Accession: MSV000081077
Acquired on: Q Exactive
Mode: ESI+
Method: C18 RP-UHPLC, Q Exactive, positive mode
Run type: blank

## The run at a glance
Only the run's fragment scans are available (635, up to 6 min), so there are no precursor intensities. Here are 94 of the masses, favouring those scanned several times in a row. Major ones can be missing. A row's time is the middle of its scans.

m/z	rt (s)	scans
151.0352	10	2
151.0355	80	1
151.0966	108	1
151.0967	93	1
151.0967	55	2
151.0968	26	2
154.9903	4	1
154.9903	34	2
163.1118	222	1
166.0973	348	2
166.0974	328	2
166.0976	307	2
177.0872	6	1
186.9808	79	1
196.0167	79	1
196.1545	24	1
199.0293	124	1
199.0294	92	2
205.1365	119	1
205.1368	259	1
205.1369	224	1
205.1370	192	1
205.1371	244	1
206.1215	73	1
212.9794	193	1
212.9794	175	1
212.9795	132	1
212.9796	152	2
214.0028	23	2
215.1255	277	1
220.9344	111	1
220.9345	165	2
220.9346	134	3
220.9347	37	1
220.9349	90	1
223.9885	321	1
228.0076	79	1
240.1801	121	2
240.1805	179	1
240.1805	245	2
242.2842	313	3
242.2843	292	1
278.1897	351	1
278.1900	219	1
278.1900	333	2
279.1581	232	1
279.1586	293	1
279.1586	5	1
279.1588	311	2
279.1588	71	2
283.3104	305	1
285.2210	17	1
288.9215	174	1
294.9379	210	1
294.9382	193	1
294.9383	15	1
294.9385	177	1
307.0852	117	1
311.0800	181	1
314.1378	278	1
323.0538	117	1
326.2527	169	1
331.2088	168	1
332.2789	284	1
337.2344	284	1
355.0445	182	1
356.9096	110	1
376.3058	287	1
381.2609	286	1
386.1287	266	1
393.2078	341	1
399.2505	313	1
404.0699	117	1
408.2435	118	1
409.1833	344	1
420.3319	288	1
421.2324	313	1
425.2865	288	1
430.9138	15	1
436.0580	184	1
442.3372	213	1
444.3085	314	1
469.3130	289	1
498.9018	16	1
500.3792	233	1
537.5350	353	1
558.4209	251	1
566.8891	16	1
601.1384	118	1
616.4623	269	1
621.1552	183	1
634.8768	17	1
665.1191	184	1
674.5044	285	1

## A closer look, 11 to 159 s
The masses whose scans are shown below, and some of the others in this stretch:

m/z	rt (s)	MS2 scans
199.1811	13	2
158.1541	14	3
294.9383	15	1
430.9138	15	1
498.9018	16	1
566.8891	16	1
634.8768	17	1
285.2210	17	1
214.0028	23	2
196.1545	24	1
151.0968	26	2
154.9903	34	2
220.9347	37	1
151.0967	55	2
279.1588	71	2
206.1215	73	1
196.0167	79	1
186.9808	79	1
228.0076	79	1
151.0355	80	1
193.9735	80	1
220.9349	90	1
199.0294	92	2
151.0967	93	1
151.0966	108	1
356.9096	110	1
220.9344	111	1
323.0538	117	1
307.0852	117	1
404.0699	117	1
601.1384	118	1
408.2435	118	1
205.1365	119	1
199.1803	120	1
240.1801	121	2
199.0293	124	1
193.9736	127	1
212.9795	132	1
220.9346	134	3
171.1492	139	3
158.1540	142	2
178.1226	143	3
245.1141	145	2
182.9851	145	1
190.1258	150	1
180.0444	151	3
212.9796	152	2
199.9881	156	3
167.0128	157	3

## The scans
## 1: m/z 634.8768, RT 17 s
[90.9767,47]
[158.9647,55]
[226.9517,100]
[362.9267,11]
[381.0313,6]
Reads as salt cluster ion.

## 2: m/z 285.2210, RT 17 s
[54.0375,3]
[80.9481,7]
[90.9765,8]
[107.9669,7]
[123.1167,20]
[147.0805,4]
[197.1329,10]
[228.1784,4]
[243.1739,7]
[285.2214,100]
Ion formula C20H29O+; adduct and structure open.
Structure candidates for C20H28O [M+H]+, most likely first: 7-Dehydroabietanone, CC(C)c1ccc2c(c1)C(=O)CC1C(C)(C)CCCC21C 0.26 | something else 0.74
Peak formulas, by exact mass: 285.2214 = C20H29O+ precursor | 243.1739 = C17H23O+ (C3H6 lost) | 197.1329 = C15H17+ (C5H12O lost) | 147.0805 = C10H11O+ | 123.1167 = C9H15+

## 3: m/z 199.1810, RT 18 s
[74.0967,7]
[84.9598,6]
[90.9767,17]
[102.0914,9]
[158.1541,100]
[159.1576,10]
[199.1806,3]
Ion formula probably C11H23N2O+.
Peak formulas, by exact mass: 199.1806 = C11H23N2O+ precursor | 158.1541 = C9H20NO+ (C2H3N lost) | 102.0914 = C5H12NO+ (C6H11N lost) | 74.0967 = C4H12N+

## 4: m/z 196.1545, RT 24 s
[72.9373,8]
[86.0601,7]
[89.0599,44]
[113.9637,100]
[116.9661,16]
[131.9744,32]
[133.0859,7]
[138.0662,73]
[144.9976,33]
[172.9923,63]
Ion formula probably C8H22NO4+. The call may need more than this one scan.

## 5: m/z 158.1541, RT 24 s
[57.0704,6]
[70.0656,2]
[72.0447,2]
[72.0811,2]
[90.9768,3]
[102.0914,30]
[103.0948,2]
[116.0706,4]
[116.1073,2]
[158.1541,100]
Likely formula C9H19NO ([M+H]+, ion C9H20NO+).
Peak formulas, by exact mass: 158.1541 = C9H20NO+ precursor | 116.1073 = C6H14NO+ (C3H6 lost) | 102.0914 = C5H12NO+ (C4H8 lost) | 72.0811 = C4H10N+ (C5H10O lost) | 72.0447 = C3H6NO+ (C6H14 lost) | 70.0656 = C4H8N+ (C5H12O lost) | 57.0704 = C4H9+

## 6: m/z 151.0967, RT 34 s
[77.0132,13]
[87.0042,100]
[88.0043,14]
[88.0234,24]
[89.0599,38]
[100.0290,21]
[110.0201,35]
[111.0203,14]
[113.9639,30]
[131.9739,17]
Ion formula probably C6H15O4+. Much of the strong signal is not assigned to this ion.

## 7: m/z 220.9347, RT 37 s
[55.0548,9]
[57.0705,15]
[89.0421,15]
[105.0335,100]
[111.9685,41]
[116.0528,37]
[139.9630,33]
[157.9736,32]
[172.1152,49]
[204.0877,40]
Formula: undetermined. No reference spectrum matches.

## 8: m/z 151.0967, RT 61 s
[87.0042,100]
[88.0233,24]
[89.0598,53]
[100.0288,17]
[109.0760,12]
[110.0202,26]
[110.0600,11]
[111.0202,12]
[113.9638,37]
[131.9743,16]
Ion formula probably C6H15O4+. Much of the strong signal is not assigned to this ion.

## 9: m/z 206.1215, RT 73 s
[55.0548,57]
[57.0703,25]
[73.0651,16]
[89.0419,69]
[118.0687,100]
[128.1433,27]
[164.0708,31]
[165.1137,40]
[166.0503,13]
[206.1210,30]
Ion formula probably C9H20NO2S+. The call may need more than this one scan.
Peak formulas, by exact mass: 206.1210 = C9H20NO2S+ precursor | 128.1433 = C8H18N+ (CH2O2S lost) | 118.0687 = C5H12NS+ (C4H8O2 lost) | 89.0419 = C4H9S+ | 73.0651 = C4H9O+ | 57.0703 = C4H9+ | 55.0548 = C4H7+

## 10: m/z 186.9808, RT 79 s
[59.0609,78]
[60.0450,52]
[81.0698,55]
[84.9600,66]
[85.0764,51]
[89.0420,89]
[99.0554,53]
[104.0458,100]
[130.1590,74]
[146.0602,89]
Reads as inorganic or metal-containing ion. A better scan would help confirm this.

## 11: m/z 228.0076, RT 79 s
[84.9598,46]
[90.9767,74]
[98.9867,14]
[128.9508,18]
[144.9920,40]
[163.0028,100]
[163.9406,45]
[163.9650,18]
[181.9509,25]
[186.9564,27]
Reads as inorganic or metal-containing ion.

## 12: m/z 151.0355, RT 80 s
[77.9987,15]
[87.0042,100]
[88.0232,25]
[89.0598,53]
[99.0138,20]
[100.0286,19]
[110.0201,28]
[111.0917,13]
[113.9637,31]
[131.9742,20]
Formula: undetermined. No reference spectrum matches.

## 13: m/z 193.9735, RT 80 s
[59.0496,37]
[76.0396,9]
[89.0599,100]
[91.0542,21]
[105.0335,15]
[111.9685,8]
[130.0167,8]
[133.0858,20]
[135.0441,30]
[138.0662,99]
Formula: undetermined. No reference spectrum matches.

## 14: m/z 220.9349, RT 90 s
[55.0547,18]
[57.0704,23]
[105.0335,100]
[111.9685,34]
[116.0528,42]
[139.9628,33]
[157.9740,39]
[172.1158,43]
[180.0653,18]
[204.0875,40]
Formula: undetermined. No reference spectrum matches.

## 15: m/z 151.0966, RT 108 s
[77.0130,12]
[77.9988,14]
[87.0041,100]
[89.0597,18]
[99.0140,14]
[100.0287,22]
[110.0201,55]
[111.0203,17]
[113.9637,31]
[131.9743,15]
Ion formula probably C6H15O4+. Much of the strong signal is not assigned to this ion.

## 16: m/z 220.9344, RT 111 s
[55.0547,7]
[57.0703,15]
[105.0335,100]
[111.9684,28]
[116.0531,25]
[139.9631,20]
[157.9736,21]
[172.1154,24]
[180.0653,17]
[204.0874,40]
Formula: undetermined. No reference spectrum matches.

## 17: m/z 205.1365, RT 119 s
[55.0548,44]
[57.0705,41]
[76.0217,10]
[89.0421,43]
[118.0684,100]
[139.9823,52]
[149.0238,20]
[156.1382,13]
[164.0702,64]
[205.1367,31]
Small ions: 57.0705 C4H9+, 55.0548 C4H7+. Formula: undetermined. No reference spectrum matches.

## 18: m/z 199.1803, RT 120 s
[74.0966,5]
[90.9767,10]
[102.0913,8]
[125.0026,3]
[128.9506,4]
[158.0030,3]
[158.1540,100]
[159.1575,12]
Ion formula probably C11H23N2O+. A better scan would help confirm this.
Peak formulas, by exact mass: 158.1540 = C9H20NO+ (C2H3N lost) | 102.0913 = C5H12NO+ (C6H11N lost) | 74.0966 = C4H12N+

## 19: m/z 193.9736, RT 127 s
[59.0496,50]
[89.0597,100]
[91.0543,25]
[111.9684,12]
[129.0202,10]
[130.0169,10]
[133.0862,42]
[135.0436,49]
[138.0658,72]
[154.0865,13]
Formula: undetermined. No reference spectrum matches.

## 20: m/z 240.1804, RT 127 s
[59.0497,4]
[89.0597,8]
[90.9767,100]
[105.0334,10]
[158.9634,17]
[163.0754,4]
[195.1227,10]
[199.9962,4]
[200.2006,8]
Ion formula probably C10H26NO5+. The call may need more than this one scan. Much of the strong signal is not assigned to this ion.

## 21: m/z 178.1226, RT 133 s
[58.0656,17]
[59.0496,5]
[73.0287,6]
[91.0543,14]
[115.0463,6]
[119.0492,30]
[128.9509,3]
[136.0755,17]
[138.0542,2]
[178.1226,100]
Ion formula C11H16NO+; adduct and structure open.
Structure candidates for C11H16NO [M]+, most likely first: trimethyl(phenacyl)azanium, C[N+](C)(C)CC(=O)c1ccccc1 0.37 | (2-formylphenyl)methyl-trimethylazanium, C[N+](C)(C)Cc1ccccc1C=O 0.14 | (3-formylphenyl)methyl-trimethylazanium, C[N+](C)(C)Cc1cccc(C=O)c1 0.10 | (4-formylphenyl)methyl-trimethylazanium, C[N+](C)(C)Cc1ccc(C=O)cc1 0.03 | something else 0.36
Peak formulas, by exact mass: 178.1226 = C11H16NO+ precursor | 136.0755 = C8H10NO+ (C3H6 lost) | 119.0492 = C8H7O+ (C3H9N lost) | 91.0543 = C7H7+ (C4H9NO lost) | 59.0496 = C3H7O+ | 58.0656 = C3H8N+

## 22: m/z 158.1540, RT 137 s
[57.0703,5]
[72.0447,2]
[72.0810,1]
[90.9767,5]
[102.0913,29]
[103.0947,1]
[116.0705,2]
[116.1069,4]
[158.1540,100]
Likely formula C9H19NO ([M+H]+, ion C9H20NO+).
Peak formulas, by exact mass: 158.1540 = C9H20NO+ precursor | 116.1069 = C6H14NO+ (C3H6 lost) | 102.0913 = C5H12NO+ (C4H8 lost) | 72.0447 = C3H6NO+ (C6H14 lost) | 57.0703 = C4H9+

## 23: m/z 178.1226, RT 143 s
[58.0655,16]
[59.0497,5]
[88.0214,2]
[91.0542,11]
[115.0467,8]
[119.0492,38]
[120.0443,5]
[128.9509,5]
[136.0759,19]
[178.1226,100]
Ion formula C11H16NO+; adduct and structure open.
Structure candidates for C11H16NO [M]+, most likely first: (2-formylphenyl)methyl-trimethylazanium, C[N+](C)(C)Cc1ccccc1C=O 0.24 | trimethyl(phenacyl)azanium, C[N+](C)(C)CC(=O)c1ccccc1 0.14 | (3-formylphenyl)methyl-trimethylazanium, C[N+](C)(C)Cc1cccc(C=O)c1 0.10 | (4-formylphenyl)methyl-trimethylazanium, C[N+](C)(C)Cc1ccc(C=O)cc1 0.06 | something else 0.46
Peak formulas, by exact mass: 178.1226 = C11H16NO+ precursor | 136.0759 = C8H10NO+ (C3H6 lost) | 120.0443 = C7H6NO+ (C4H10 lost) | 119.0492 = C8H7O+ (C3H9N lost) | 91.0542 = C7H7+ (C4H9NO lost) | 59.0497 = C3H7O+ | 58.0655 = C3H8N+

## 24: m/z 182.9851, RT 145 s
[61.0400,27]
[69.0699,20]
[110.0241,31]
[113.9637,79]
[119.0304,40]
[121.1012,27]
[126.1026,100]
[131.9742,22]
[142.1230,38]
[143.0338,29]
Formula: undetermined. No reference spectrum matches.

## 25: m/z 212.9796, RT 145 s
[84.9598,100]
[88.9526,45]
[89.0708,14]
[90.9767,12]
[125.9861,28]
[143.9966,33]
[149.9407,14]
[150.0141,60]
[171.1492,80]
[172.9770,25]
Reads as inorganic or metal-containing ion. A better scan would help confirm this.

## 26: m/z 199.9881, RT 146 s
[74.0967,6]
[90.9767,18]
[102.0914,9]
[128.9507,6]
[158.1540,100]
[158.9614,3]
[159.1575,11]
Reads as inorganic or metal-containing ion.

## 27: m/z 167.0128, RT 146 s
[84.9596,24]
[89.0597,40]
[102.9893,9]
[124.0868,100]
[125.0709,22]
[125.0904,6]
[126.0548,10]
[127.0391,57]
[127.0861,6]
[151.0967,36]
Formula: undetermined. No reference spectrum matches.

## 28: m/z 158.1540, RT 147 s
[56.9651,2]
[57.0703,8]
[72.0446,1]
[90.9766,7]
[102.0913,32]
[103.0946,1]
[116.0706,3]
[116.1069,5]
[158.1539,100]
Likely formula C9H19NO ([M+H]+, ion C9H20NO+).
Peak formulas, by exact mass: 158.1539 = C9H20NO+ precursor | 116.1069 = C6H14NO+ (C3H6 lost) | 102.0913 = C5H12NO+ (C4H8 lost) | 57.0703 = C4H9+

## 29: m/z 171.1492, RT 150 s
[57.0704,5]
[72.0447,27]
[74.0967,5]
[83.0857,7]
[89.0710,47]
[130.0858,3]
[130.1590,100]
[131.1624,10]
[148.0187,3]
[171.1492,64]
Likely formula C9H18N2O ([M+H]+, ion C9H19N2O+).

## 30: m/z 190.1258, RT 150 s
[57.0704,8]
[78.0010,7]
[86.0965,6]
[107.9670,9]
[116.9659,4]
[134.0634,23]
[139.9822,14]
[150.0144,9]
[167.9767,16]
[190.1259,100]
Ion formula probably C9H20NOS+. The call may need more than this one scan.

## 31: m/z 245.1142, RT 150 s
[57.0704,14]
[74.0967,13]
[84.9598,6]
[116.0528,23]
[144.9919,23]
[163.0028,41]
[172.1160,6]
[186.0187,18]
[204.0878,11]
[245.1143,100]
Small ions: 74.0967 C4H12N+, 57.0704 C4H9+. Formula: undetermined. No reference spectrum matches.

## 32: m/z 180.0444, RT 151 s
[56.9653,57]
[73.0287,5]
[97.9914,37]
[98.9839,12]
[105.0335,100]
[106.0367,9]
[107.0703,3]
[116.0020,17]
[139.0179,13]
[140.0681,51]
Reads as calcium adduct ion (CaC6H10N3O+). A better scan would help confirm this.

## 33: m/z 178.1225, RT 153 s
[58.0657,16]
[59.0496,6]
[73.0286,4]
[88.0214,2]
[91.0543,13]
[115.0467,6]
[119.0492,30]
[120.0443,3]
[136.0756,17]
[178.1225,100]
Ion formula C11H16NO+; adduct and structure open.
Structure candidates for C11H16NO [M]+, most likely first: (2-formylphenyl)methyl-trimethylazanium, C[N+](C)(C)Cc1ccccc1C=O 0.24 | trimethyl(phenacyl)azanium, C[N+](C)(C)CC(=O)c1ccccc1 0.14 | (3-formylphenyl)methyl-trimethylazanium, C[N+](C)(C)Cc1cccc(C=O)c1 0.10 | (4-formylphenyl)methyl-trimethylazanium, C[N+](C)(C)Cc1ccc(C=O)cc1 0.06 | something else 0.46
Peak formulas, by exact mass: 178.1225 = C11H16NO+ precursor | 136.0756 = C8H10NO+ (C3H6 lost) | 120.0443 = C7H6NO+ (C4H10 lost) | 119.0492 = C8H7O+ (C3H9N lost) | 91.0543 = C7H7+ (C4H9NO lost) | 59.0496 = C3H7O+ | 58.0657 = C3H8N+

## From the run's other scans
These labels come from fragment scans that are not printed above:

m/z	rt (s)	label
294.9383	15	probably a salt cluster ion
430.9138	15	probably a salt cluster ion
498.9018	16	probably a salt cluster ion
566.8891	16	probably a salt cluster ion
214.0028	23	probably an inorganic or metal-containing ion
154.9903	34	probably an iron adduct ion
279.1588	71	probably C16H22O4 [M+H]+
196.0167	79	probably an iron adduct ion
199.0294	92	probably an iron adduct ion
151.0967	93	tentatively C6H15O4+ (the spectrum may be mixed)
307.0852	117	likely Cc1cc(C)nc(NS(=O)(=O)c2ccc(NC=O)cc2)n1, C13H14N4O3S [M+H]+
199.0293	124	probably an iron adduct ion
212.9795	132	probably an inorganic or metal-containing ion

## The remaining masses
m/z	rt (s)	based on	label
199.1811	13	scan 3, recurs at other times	tentatively C11H23N2O+ (perhaps background, or a peak's tail)
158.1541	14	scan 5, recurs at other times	probably C9H19NO [M+H]+ (perhaps background, or a peak's tail)
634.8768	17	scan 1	probably a salt cluster ion
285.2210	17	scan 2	C20H29O+
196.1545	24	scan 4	tentatively C8H22NO4+
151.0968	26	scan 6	tentatively C6H15O4+ (the spectrum may be mixed)
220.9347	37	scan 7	unknown
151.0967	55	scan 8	tentatively C6H15O4+ (the spectrum may be mixed)
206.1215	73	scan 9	tentatively C9H20NO2S+
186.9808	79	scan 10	probably an inorganic or metal-containing ion
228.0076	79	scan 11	probably an inorganic or metal-containing ion
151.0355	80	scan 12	unknown
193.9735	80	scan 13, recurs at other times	unknown (perhaps background, or a peak's tail)
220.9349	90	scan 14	unknown
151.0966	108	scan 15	tentatively C6H15O4+ (the spectrum may be mixed)
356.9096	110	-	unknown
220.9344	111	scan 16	unknown
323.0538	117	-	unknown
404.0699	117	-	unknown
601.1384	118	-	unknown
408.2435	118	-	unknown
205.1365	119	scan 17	unknown
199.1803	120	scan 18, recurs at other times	tentatively C11H23N2O+ (perhaps background, or a peak's tail)
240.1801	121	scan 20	tentatively C10H26NO5+ (the spectrum may be mixed)
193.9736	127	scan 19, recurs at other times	unknown (perhaps background, or a peak's tail)
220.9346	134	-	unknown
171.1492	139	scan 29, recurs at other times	probably C9H18N2O [M+H]+ (perhaps background, or a peak's tail)
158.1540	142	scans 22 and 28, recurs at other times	probably C9H19NO [M+H]+ (perhaps background, or a peak's tail)
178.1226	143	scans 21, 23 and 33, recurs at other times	C11H16NO+ (perhaps background, or a peak's tail)
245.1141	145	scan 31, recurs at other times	unknown (perhaps background, or a peak's tail)
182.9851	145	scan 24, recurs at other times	unknown (perhaps background, or a peak's tail)
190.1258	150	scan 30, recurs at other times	tentatively C9H20NOS+ (perhaps background, or a peak's tail)
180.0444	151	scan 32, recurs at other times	probably a calcium adduct ion (perhaps background, or a peak's tail)
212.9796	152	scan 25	probably an inorganic or metal-containing ion
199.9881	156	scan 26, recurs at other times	probably an inorganic or metal-containing ion (perhaps background, or a peak's tail)
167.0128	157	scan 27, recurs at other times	unknown (perhaps background, or a peak's tail)